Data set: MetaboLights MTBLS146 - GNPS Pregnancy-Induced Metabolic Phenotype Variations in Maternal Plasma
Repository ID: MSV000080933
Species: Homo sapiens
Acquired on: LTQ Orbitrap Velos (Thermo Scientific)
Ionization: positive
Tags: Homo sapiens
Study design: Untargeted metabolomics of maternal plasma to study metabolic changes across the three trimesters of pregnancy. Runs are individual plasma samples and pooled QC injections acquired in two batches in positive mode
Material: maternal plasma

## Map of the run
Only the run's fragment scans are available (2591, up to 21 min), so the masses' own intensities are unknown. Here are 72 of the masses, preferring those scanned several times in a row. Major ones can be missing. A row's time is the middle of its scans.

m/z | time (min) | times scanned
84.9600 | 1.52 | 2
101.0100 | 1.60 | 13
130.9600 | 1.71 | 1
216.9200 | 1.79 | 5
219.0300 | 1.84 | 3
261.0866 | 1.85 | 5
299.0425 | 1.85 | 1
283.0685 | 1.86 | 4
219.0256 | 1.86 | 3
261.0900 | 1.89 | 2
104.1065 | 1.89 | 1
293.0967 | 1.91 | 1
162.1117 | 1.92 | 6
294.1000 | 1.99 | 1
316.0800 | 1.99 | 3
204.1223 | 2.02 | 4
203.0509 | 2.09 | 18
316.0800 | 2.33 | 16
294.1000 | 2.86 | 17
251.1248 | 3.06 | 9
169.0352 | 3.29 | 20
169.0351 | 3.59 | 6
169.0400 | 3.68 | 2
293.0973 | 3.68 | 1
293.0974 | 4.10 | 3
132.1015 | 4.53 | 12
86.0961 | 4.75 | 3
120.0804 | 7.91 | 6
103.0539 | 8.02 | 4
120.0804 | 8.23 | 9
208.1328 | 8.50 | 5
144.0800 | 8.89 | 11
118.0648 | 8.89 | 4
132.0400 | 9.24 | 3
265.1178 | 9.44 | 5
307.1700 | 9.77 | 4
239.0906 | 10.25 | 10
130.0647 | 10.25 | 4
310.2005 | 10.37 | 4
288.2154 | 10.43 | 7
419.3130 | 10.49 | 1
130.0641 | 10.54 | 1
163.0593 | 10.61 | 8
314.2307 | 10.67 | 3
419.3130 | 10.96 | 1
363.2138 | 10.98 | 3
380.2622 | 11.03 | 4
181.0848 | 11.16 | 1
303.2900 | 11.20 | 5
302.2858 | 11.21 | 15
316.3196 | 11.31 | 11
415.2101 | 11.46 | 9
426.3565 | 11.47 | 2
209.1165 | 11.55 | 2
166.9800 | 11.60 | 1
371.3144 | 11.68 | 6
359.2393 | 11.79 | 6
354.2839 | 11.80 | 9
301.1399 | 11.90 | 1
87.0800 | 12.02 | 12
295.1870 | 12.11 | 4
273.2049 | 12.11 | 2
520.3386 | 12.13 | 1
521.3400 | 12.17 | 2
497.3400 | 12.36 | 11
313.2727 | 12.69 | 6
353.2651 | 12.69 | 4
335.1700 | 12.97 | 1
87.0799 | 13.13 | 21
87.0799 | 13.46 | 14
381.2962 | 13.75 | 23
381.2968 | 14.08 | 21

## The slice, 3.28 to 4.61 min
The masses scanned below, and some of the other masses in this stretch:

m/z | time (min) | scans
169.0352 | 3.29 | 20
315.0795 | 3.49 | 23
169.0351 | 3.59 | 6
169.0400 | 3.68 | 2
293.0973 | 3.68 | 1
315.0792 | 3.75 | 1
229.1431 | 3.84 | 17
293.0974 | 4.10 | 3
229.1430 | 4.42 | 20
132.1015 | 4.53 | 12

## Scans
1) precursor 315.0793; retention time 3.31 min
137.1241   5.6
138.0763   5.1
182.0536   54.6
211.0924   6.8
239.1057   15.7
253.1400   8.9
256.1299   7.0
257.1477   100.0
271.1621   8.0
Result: Composition C10H16N2NaO8+; not identified further. A better scan would help confirm this. Some main peaks are unassigned, so the spectrum may be mixed.

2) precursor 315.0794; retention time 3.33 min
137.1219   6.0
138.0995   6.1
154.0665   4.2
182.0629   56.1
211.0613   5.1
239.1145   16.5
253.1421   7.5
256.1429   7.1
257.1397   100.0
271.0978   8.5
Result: Composition C10H16N2NaO8+; not identified further. A better scan would help confirm this. Some main peaks are unassigned, so the spectrum may be mixed.

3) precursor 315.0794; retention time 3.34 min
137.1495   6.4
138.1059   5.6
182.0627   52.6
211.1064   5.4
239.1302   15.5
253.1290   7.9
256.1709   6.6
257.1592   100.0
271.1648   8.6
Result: Composition C10H16N2NaO8+; not identified further. A better scan would help confirm this. Some main peaks are unassigned, so the spectrum may be mixed.

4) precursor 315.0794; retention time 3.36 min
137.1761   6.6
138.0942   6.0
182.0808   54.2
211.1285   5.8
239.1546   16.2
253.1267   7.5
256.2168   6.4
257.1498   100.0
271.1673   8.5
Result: Tentative composition C10H16N2NaO8+. A better scan would help confirm this. Some main peaks are unassigned, so the spectrum may be mixed.

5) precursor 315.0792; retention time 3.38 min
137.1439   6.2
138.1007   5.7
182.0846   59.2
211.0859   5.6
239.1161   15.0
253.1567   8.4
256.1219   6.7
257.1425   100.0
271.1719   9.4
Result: Tentative composition C10H16N2NaO8+. A better scan would help confirm this. Some main peaks are unassigned, so the spectrum may be mixed.

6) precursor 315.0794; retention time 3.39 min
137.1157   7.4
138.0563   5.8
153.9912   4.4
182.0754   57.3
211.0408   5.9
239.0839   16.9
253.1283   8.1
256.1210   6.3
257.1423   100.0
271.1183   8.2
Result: Tentative composition C10H16N2NaO8+. A better scan would help confirm this. Some main peaks are unassigned, so the spectrum may be mixed.

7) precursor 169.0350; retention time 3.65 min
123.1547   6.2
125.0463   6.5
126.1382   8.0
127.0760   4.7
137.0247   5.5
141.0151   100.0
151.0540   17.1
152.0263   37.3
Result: Tentative composition C5H5N4O3+. A better scan would help confirm this. Some main peaks are unassigned, so the spectrum may be mixed.

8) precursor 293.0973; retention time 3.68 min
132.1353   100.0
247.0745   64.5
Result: Tentative composition C10H17N2O8+. This ion alone may not settle the call. Some main peaks are unassigned, so the spectrum may be mixed.

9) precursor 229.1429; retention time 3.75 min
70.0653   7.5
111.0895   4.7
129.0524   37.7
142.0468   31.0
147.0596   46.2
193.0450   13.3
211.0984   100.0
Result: Composition C12H21O4+; not identified further. A better scan would help confirm this. Some main peaks are unassigned, so the spectrum may be mixed.

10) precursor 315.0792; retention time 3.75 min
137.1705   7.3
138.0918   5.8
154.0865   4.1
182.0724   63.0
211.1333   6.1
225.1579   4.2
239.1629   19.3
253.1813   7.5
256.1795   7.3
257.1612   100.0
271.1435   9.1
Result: Composition C10H16N2NaO8+; not identified further. A better scan would help confirm this. Some main peaks are unassigned, so the spectrum may be mixed.

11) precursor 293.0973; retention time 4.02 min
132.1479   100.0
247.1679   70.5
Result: Tentative composition C10H17N2O8+. This ion alone may not settle the call. Some main peaks are unassigned, so the spectrum may be mixed.

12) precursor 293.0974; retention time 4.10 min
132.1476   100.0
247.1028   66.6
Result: Tentative composition C10H17N2O8+. This ion alone may not settle the call. Some main peaks are unassigned, so the spectrum may be mixed.

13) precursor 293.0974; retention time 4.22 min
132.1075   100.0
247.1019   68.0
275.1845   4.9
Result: Tentative composition C10H17N2O8+. This ion alone may not settle the call. Some main peaks are unassigned, so the spectrum may be mixed.

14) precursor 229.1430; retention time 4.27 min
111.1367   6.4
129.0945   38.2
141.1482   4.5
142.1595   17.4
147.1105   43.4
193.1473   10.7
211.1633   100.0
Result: Tentative composition C12H21O4+. A better scan would help confirm this. Some main peaks are unassigned, so the spectrum may be mixed.

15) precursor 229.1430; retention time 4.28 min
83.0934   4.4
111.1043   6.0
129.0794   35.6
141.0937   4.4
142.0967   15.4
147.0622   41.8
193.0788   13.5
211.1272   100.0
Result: Tentative composition C12H21O4+. A better scan would help confirm this. Some main peaks are unassigned, so the spectrum may be mixed.

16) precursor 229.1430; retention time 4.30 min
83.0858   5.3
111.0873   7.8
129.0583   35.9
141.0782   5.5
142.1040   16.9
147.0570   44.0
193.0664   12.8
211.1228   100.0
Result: Tentative composition C12H21O4+. A better scan would help confirm this. Some main peaks are unassigned, so the spectrum may be mixed.

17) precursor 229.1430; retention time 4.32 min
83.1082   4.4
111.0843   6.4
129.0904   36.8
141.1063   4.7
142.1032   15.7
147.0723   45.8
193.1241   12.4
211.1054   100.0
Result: Tentative composition C12H21O4+. A better scan would help confirm this. Some main peaks are unassigned, so the spectrum may be mixed.

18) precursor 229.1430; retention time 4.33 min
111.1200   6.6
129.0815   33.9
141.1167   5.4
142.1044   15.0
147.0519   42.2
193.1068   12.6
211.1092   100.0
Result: Composition C12H21O4+; not identified further. A better scan would help confirm this. Some main peaks are unassigned, so the spectrum may be mixed.

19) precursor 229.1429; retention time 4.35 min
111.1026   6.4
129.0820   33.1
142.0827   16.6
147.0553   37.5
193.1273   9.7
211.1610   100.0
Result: Tentative composition C12H21O4+. A better scan would help confirm this. Some main peaks are unassigned, so the spectrum may be mixed.

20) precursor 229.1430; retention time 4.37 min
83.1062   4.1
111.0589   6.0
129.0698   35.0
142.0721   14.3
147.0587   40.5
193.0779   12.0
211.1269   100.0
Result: Tentative composition C12H21O4+. A better scan would help confirm this. Some main peaks are unassigned, so the spectrum may be mixed.

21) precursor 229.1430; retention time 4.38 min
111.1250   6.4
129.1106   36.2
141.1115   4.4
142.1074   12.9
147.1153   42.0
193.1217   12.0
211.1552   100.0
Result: Tentative composition C12H21O4+. A better scan would help confirm this. Some main peaks are unassigned, so the spectrum may be mixed.

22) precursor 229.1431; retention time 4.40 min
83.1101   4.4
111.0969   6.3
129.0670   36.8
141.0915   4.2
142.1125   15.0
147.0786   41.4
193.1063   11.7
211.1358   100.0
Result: Tentative composition C12H21O4+. A better scan would help confirm this. Some main peaks are unassigned, so the spectrum may be mixed.

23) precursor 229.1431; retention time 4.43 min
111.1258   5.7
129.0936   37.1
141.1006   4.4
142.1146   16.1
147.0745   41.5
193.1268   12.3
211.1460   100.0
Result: Tentative composition C12H21O4+. A better scan would help confirm this. Some main peaks are unassigned, so the spectrum may be mixed.

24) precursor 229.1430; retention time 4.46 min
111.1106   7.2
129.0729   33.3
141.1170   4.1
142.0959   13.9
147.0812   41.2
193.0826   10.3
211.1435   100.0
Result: Tentative composition C12H21O4+. A better scan would help confirm this. Some main peaks are unassigned, so the spectrum may be mixed.

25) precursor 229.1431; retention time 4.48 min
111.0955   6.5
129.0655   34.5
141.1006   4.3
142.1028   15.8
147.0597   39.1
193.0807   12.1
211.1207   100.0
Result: Composition C12H21O4+; not identified further. A better scan would help confirm this. Some main peaks are unassigned, so the spectrum may be mixed.

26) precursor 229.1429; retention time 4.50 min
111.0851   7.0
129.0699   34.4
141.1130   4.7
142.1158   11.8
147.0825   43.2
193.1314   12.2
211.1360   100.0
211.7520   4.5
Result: Tentative composition C12H21O4+. A better scan would help confirm this.

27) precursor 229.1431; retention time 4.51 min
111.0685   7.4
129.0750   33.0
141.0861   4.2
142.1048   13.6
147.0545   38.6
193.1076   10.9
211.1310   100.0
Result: Tentative composition C12H21O4+. A better scan would help confirm this. Estimated probability 0.87.
Fragment ions: 211.1310 C12H19O3+ loss of H2O

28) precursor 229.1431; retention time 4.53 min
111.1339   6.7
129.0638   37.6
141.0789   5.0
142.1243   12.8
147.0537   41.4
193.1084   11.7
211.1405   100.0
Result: Composition C12H21O4+; not identified further. A better scan would help confirm this. Some main peaks are unassigned, so the spectrum may be mixed.

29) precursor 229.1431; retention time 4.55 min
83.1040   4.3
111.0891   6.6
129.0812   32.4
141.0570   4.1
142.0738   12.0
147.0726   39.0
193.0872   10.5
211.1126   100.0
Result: Tentative composition C12H21O4+. A better scan would help confirm this. Some main peaks are unassigned, so the spectrum may be mixed.

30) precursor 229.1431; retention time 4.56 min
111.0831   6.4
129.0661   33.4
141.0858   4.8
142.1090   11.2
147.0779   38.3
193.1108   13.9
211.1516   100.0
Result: Tentative composition C12H21O4+. A better scan would help confirm this. Some main peaks are unassigned, so the spectrum may be mixed.

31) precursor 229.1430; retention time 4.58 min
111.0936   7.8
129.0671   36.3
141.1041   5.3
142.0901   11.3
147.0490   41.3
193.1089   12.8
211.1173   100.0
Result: Tentative composition C12H21O4+. A better scan would help confirm this. Some main peaks are unassigned, so the spectrum may be mixed.

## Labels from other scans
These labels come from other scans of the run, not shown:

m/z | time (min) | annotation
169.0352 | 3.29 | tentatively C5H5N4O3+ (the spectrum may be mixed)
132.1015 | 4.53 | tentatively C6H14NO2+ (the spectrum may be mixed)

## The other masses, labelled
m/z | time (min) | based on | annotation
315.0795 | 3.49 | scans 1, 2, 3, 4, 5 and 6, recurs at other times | probably C10H16N2NaO8+ (the spectrum may be mixed) (perhaps background, or a peak's tail)
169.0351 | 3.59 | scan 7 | tentatively C5H5N4O3+ (the spectrum may be mixed)
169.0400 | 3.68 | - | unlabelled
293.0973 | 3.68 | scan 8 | tentatively C10H17N2O8+ (the spectrum may be mixed)
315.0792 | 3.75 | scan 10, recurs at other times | probably C10H16N2NaO8+ (the spectrum may be mixed) (perhaps background, or a peak's tail)
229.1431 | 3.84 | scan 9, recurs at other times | probably C12H21O4+ (the spectrum may be mixed) (perhaps background, or a peak's tail)
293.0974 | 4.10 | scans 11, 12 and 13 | tentatively C10H17N2O8+ (the spectrum may be mixed)
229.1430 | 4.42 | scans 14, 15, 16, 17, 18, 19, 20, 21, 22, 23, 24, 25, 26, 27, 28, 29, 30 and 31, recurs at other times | tentatively C12H21O4+ (the spectrum may be mixed) (perhaps background, or a peak's tail)